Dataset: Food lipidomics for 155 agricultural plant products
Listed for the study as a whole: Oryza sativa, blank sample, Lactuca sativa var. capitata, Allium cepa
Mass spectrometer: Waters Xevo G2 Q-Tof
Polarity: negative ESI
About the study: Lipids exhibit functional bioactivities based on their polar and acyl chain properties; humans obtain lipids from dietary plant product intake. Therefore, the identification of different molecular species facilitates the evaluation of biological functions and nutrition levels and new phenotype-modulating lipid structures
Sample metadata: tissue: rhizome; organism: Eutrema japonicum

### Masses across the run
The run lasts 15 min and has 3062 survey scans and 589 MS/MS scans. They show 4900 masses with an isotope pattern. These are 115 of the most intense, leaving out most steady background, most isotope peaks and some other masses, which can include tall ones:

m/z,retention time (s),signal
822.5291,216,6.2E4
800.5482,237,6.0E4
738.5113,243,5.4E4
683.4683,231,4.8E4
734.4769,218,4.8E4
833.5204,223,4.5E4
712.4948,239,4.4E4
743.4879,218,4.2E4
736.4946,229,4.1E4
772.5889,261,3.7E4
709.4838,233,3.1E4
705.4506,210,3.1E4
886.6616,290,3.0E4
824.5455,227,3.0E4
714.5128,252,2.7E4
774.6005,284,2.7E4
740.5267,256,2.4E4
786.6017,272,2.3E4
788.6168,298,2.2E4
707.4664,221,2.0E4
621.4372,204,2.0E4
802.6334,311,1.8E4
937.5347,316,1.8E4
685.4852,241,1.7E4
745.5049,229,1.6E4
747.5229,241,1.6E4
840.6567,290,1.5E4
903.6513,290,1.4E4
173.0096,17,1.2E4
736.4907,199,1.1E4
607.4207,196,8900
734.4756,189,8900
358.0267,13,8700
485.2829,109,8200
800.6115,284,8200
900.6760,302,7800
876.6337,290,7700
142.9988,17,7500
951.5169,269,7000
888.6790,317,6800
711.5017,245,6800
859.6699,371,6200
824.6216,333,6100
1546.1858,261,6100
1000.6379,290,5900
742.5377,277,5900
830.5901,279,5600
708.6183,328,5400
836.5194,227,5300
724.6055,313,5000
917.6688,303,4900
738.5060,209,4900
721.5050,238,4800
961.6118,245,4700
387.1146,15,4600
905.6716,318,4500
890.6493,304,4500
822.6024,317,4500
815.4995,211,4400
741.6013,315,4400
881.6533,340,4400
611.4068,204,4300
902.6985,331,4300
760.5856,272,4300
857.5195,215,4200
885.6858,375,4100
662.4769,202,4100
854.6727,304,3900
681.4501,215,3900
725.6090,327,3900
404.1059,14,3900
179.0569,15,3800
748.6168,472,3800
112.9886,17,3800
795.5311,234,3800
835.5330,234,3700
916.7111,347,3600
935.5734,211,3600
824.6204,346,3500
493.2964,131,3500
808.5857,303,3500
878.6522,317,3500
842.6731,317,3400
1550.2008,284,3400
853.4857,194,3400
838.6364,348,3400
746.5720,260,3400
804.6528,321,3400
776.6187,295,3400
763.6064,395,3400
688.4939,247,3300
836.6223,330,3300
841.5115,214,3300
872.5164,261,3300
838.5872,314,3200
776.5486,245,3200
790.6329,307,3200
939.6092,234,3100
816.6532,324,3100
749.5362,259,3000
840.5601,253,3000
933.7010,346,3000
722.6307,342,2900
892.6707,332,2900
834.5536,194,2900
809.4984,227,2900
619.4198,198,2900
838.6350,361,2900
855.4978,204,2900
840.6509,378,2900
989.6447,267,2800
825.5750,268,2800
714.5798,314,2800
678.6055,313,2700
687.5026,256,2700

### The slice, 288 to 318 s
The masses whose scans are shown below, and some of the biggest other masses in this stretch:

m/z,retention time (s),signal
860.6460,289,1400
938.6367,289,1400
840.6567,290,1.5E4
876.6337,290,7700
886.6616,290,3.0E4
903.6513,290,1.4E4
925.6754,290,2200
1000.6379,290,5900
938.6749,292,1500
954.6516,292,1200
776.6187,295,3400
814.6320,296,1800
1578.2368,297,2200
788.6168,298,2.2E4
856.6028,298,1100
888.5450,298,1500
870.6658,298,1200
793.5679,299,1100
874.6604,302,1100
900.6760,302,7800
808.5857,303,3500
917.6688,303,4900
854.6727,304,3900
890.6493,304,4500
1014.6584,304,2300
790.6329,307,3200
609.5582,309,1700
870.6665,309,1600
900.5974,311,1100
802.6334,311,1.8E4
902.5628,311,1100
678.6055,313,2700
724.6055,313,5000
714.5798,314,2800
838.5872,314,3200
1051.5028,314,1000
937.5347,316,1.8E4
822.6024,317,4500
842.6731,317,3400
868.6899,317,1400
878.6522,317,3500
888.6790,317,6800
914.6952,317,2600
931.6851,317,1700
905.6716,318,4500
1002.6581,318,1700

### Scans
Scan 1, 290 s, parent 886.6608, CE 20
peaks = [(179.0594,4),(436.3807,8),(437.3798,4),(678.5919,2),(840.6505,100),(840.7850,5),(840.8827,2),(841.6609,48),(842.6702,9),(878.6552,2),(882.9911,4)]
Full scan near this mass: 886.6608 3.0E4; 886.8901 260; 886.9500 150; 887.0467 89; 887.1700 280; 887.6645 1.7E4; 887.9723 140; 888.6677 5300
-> Composition C49H92NO12-; not identified further. Class: Sphingolipids.
Annotated peaks: 436.3807 C27H50NO3-; 840.6505 C48H90NO10- (CH2O2 lost); 842.6702 C48H92NO10- (CO2 lost)

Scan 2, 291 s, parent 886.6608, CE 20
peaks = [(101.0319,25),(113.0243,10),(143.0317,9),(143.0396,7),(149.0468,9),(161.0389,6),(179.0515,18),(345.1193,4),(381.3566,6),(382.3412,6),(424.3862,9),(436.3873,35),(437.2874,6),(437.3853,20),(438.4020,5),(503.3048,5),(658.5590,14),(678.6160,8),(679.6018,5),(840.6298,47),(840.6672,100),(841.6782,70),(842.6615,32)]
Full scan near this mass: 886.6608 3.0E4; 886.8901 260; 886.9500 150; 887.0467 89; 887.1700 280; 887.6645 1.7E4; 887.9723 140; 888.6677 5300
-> Composition C49H92NO12-; not identified further. A better scan would help confirm this.

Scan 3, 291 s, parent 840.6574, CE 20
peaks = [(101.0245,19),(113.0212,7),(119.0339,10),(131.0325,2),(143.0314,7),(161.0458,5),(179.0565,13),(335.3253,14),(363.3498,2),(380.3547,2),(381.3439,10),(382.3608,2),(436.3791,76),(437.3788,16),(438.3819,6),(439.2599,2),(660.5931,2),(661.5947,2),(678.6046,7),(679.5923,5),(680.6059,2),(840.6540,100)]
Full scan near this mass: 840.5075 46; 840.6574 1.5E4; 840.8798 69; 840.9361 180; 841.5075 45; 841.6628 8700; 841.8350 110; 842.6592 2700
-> Comes out with scan 1, and the two masses fit one molecule, C48H91NO10, as [M+HCOO]- there and [M-H]- here. Likely the lipid HexCer 42:2;O4 (C48H91NO10, [M-H]-).
Annotated peaks: 101.0245 C4H5O3-; 119.0339 C4H7O4-; 161.0458 C6H9O5-; 179.0565 C6H11O6-; 436.3791 C27H50NO3-; 437.3788 C31H49O-; 678.6046 C42H80NO5-; 679.5923 C42H79O6-; 840.6540 C48H90NO10- (precursor)

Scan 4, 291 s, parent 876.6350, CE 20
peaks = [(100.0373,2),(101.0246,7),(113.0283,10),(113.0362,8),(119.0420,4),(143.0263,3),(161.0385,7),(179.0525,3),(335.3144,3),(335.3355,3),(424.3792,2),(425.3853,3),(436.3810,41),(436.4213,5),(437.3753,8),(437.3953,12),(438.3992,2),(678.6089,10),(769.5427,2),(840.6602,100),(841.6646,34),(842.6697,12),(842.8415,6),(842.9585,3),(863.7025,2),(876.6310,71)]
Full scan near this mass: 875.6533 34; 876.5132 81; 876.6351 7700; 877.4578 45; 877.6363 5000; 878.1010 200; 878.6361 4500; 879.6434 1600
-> Comes out with scan 3, and the two masses fit one molecule, C48H91NO10, as [M-H]- there and [M+Cl]- here. Tentatively the lipid HexCer 42:2;O4 (C48H91NO10, [M+Cl]-).
Annotated peaks: 101.0246 C4H5O3-; 436.3810 C27H50NO3-; 437.3753 C31H49O-; 437.3953 C29H54Cl-; 840.6602 C48H90NO10- (HCl lost); 876.6310 C48H91ClNO10- (precursor)

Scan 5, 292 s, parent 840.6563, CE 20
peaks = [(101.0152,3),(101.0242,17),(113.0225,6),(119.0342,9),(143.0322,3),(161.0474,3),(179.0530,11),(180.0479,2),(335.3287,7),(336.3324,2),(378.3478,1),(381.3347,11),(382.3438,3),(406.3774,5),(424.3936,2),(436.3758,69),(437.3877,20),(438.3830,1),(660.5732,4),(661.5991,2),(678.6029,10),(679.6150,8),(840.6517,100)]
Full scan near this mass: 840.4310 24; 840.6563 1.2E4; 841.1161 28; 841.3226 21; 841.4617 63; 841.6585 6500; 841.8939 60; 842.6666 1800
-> Elutes with scan 1, and together they fit one molecule, C48H91NO10, as [M+HCOO]- there and [M-H]- here. Likely the lipid HexCer 42:2;O4 (C48H91NO10, [M-H]-).
Annotated peaks: 101.0242 C4H5O3-; 119.0342 C4H7O4-; 335.3287 C23H43O-; 381.3347 C24H45O3-; 436.3758 C27H50NO3-; 678.6029 C42H80NO5-; 840.6517 C48H90NO10- (precursor)

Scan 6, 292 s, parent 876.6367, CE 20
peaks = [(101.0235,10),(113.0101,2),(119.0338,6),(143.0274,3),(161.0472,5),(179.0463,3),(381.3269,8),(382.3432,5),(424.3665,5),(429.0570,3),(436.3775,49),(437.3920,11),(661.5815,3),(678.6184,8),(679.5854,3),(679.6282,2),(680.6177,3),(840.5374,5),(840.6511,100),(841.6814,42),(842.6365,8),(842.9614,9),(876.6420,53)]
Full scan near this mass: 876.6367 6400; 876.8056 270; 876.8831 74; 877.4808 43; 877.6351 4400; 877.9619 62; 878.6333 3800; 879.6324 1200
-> Comes out with scan 3, and the two masses fit one molecule, C48H91NO10, as [M-H]- there and [M+Cl]- here. Tentatively the lipid HexCer 42:2;O4 (C48H91NO10, [M+Cl]-). A better scan would help confirm this.
Annotated peaks: 101.0235 C4H5O3-; 119.0338 C4H7O4-; 161.0472 C6H9O5-; 381.3269 C25H46Cl-; 436.3775 C27H50NO3-; 437.3920 C29H54Cl-; 678.6184 C46H80NO2-; 840.6511 C48H90NO10- (HCl lost); 876.6420 C48H91ClNO10- (precursor)

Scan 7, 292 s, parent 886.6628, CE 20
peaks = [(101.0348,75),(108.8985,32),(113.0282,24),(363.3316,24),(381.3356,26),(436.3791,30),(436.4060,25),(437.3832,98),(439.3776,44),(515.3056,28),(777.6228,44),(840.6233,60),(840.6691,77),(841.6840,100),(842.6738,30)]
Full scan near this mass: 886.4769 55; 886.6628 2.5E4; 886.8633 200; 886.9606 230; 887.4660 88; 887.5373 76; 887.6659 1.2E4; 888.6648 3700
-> Elutes with scan 3, and together they fit one molecule, C48H91NO10, as [M-H]- there and [M+HCOO]- here. That would make the ion C49H92NO12-.
Annotated peaks: 381.3356 C24H45O3-; 436.3791 C27H50NO3-; 437.3832 C31H49O-; 439.3776 C27H51O4-; 515.3056 C23H47O12-; 777.6228 C47H85O8-; 840.6233 C47H86NO11- (C2H6O lost); 842.6738 C48H92NO10- (CO2 lost)

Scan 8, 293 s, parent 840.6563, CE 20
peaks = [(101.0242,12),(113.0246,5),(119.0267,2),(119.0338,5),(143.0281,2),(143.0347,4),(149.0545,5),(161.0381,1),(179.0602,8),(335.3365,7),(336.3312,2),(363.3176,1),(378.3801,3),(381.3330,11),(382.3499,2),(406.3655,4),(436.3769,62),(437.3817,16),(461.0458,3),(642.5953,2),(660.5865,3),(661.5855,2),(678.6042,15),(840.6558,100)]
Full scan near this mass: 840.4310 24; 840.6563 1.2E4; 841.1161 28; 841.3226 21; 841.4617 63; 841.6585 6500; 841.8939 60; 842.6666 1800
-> Appears at about the same time as scan 1, and the two masses fit one molecule, C48H91NO10, as [M+HCOO]- there and [M-H]- here. Tentatively the lipid HexCer 42:2;O4 (C48H91NO10, [M-H]-). Another ion of the same compound would help confirm this.
Annotated peaks: 101.0242 C4H5O3-; 113.0246 C5H5O3-; 119.0338 C4H7O4-; 143.0347 C6H7O4-; 406.3655 C26H48NO2-; 436.3769 C27H50NO3-; 678.6042 C42H80NO5-; 840.6558 C48H90NO10- (precursor)

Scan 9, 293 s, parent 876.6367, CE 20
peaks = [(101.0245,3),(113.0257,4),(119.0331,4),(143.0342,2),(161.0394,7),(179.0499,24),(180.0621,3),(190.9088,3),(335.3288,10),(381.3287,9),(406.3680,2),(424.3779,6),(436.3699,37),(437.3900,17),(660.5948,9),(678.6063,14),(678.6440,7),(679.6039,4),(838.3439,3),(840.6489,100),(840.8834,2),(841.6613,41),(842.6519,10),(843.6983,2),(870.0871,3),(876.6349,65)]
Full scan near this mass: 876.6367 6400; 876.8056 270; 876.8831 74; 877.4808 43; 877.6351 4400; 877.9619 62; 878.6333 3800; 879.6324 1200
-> Comes out with scan 3, and the two masses fit one molecule, C48H91NO10, as [M-H]- there and [M+Cl]- here. Tentatively the lipid HexCer 42:2;O4 (C48H91NO10, [M+Cl]-). A better scan would help confirm this.
Annotated peaks: 113.0257 C5H5O3-; 335.3288 C23H43O-; 381.3287 C25H46Cl-; 424.3779 C26H50NO3-; 436.3699 C28H51ClN-; 437.3900 C29H54Cl-; 660.5948 C42H78NO4-; 678.6063 C42H80NO5-; 678.6440 C43H84NO4-; 679.6039 C46H79O3-; 840.6489 C48H90NO10- (HCl lost); 876.6349 C48H91ClNO10- (precursor)

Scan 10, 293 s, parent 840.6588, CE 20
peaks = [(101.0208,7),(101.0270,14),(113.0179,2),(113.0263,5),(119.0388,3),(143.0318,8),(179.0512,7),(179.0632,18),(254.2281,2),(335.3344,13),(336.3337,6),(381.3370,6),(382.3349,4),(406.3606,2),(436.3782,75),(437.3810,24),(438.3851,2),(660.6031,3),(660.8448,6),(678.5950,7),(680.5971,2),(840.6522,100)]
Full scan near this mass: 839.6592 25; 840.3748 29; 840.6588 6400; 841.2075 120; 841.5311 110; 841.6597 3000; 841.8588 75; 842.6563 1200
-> Elutes with scan 1, and the two masses fit one molecule, C48H91NO10, as [M+HCOO]- there and [M-H]- here. Tentatively the lipid HexCer 42:2;O4 (C48H91NO10, [M-H]-). Another ion of the same compound would help confirm this.
Annotated peaks: 179.0512 C13H7O-; 335.3344 C23H43O-; 381.3370 C24H45O3-; 382.3349 C23H44NO3-; 436.3782 C27H50NO3-; 840.6522 C48H90NO10- (precursor)

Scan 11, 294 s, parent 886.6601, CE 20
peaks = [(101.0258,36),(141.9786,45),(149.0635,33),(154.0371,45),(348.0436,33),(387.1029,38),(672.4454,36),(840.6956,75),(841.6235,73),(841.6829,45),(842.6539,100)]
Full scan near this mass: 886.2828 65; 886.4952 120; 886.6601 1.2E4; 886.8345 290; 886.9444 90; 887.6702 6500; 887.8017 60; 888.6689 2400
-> Elutes with scan 3, and the two masses fit one molecule, C48H91NO10, as [M-H]- there and [M+HCOO]- here. That would make the ion C49H92NO12-.
Annotated peaks: 101.0258 C4H5O3-; 141.9786 C4NO5-; 154.0371 C3H8NO6-

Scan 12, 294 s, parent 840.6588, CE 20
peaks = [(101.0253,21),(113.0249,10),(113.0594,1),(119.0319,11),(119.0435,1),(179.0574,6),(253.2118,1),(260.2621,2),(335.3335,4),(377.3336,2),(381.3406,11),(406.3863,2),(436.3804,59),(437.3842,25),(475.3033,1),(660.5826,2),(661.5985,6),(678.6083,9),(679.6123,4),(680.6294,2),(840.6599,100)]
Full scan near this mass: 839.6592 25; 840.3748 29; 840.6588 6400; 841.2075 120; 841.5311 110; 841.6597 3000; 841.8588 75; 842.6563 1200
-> Comes out with scan 1, and the two masses fit one molecule, C48H91NO10, as [M+HCOO]- there and [M-H]- here. Tentatively the lipid HexCer 42:2;O4 (C48H91NO10, [M-H]-).
Annotated peaks: 101.0253 C4H5O3-; 113.0249 C5H5O3-; 179.0574 C6H11O6-; 335.3335 C23H43O-; 436.3804 C27H50NO3-; 678.6083 C42H80NO5-; 840.6599 C48H90NO10- (precursor)

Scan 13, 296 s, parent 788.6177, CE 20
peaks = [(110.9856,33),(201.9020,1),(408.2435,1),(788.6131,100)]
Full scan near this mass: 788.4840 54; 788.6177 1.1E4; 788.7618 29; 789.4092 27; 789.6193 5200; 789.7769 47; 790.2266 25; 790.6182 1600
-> Ion formula probably C44H87NO8P-.
Annotated peaks: 110.9856 CH4O4P-; 788.6131 C44H87NO8P- (precursor)

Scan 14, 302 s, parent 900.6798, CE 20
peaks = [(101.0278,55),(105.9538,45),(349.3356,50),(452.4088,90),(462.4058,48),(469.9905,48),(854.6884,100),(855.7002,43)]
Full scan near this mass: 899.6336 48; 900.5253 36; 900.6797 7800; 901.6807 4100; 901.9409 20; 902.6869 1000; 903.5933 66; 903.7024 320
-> Ion formula probably C50H95NO10P-. A better scan would help confirm this.
Annotated peaks: 452.4088 C28H54NO3-; 462.4058 C26H57NO3P-

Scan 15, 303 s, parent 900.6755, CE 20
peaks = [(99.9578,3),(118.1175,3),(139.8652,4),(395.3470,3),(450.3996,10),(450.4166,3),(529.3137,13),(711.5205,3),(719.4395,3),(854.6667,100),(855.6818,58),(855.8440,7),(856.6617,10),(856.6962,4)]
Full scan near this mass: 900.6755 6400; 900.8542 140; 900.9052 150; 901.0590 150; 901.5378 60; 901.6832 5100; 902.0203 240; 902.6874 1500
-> Ion formula probably C50H95NO10P-.
Annotated peaks: 529.3137 C24H50O10P-; 854.6667 C49H93NO8P- (CH2O2 lost)

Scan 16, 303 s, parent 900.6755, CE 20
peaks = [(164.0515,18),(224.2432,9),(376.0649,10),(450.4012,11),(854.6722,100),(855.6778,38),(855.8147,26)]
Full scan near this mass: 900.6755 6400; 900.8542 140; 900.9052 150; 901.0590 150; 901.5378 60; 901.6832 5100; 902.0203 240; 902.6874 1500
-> Ion formula probably C50H95NO10P-.

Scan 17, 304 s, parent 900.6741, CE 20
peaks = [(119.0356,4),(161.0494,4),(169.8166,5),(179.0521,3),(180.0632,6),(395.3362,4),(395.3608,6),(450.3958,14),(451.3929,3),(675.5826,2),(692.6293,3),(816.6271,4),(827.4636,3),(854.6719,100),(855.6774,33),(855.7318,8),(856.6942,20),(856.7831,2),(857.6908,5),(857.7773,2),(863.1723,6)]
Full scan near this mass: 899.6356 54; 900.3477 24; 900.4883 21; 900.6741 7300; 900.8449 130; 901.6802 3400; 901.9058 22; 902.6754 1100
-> Ion formula probably C50H95NO10P-.

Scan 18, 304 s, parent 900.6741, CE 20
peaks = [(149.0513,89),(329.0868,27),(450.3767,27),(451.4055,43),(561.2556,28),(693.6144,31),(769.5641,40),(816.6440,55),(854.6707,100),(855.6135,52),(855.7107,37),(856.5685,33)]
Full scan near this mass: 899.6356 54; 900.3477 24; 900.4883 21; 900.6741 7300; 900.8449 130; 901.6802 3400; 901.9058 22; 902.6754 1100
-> Ion formula probably C50H95NO10P-.
Annotated peaks: 855.6135 C48H88O10P- (C2H7N lost)

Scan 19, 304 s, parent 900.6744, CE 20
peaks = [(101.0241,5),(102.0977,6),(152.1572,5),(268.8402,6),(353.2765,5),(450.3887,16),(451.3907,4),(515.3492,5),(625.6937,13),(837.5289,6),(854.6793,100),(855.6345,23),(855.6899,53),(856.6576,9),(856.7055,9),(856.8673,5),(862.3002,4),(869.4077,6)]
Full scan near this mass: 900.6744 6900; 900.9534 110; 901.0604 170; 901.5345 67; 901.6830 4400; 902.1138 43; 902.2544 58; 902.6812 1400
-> Ion formula probably C50H95NO10P-. A better scan would help confirm this.

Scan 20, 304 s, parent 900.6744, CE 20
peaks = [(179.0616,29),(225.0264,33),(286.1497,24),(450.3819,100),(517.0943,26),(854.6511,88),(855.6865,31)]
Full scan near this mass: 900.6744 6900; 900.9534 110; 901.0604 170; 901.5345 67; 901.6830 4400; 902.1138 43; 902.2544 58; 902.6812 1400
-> Ion formula probably C50H95NO10P-. A better scan would help confirm this.

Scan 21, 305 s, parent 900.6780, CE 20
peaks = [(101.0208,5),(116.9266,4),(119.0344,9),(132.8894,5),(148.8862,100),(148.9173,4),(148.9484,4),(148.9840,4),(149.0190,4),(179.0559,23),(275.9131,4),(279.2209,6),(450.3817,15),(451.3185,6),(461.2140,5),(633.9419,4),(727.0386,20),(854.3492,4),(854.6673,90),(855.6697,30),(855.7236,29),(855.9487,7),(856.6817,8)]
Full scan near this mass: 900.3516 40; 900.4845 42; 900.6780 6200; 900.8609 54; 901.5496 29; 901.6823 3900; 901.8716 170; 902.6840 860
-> Ion formula probably C50H94NO12-. Some main peaks are unassigned, so the spectrum may be mixed.

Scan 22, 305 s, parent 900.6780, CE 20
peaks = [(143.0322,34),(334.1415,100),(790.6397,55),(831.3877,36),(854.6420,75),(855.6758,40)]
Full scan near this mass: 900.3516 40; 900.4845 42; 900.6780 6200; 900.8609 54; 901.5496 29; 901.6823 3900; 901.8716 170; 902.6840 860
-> Ion formula probably C50H95NO10P-. A better scan would help confirm this.
Annotated peaks: 334.1415 C14H25NO6P-

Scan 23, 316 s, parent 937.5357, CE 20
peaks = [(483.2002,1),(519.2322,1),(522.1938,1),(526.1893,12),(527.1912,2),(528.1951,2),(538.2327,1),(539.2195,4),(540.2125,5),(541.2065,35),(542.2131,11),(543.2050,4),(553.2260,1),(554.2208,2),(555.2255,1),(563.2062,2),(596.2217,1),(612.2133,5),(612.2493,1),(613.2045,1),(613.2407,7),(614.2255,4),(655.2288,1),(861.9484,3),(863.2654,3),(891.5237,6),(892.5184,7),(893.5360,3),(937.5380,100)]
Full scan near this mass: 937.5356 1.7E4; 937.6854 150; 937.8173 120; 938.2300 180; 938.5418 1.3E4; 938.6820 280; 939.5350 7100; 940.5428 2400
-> Losses from the precursor: CH3NO to 892.5184, CH2O2 to 891.5237.

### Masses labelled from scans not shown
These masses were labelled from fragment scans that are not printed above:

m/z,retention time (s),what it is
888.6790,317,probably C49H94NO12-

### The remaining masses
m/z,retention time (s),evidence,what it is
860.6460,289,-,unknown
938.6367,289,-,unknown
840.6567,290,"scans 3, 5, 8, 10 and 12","likely HexCer 42:2;O4, C48H91NO10 [M-H]-"
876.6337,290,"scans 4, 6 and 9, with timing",probably [M+Cl]- of the molecule that gives 840.6567 (likely HexCer 42:2;O4)
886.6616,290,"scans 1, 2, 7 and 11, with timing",probably [M+HCOO]- of the molecule that gives 840.6567 (likely HexCer 42:2;O4)
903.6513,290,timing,probably [M+NO3]- of the molecule that gives 840.6567 (likely HexCer 42:2;O4)
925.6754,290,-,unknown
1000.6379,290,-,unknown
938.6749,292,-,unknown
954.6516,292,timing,probably [M+CF3COO]- of the molecule that gives 840.6567 (likely HexCer 42:2;O4)
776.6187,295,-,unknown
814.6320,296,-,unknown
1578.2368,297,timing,probably [2M-H]- of the molecule that gives 788.6168 (tentatively C44H88NO8P)
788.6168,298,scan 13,"tentatively C44H87NO8P-, which with 856.6028 and 1578.2368 fits [M-H]- of C44H88NO8P"
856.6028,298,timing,probably [M-H+HCOONa]- of the molecule that gives 788.6168 (tentatively C44H88NO8P)
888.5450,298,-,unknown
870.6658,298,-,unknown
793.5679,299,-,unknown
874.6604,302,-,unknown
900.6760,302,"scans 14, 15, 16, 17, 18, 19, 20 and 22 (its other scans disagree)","tentatively C50H95NO10P-, which with 854.6727, 890.6493 and 917.6688 fits [M+HCOO]- of C49H94NO8P"
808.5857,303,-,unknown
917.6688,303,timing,probably [M+NO3]- of the molecule that gives 900.6760 (tentatively C49H94NO8P)
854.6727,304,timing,probably [M-H]- of the molecule that gives 900.6760 (tentatively C49H94NO8P)
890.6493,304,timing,probably [M+Cl]- of the molecule that gives 900.6760 (tentatively C49H94NO8P)
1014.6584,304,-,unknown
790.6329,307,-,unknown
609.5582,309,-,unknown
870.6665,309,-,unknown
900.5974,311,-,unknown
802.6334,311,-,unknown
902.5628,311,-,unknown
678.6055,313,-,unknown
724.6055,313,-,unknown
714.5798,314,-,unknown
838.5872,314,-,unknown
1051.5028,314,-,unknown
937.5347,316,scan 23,unknown
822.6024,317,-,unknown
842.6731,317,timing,probably [M-H]- of the molecule that gives 888.6790 (C48H93NO10)
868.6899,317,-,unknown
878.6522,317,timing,probably [M+Cl]- of the molecule that gives 888.6790 (C48H93NO10)
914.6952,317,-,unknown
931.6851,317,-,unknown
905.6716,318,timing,probably [M+NO3]- of the molecule that gives 888.6790 (C48H93NO10)
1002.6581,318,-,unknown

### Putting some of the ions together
- At 290 s, 5 masses probably come from one molecule, likely HexCer 42:2;O4 (C48H91NO10): 840.6567 [M-H]-, 886.6616 [M+HCOO]-, 876.6337 [M+Cl]-, 903.6513 [M+NO3]- and 954.6516 [M+CF3COO]-.
- At 298 s, 3 masses probably come from one molecule, C44H88NO8P: 788.6168 [M-H]-, 856.6028 [M-H+HCOONa]- and 1578.2368 [2M-H]-.
- At 302 s, 4 masses probably come from one molecule, C49H94NO8P: 900.6760 [M+HCOO]-, 854.6727 [M-H]-, 890.6493 [M+Cl]- and 917.6688 [M+NO3]-.
- At 317 s, 4 masses probably come from one molecule, C48H93NO10: 888.6790 [M+HCOO]-, 842.6731 [M-H]-, 878.6522 [M+Cl]- and 905.6716 [M+NO3]-.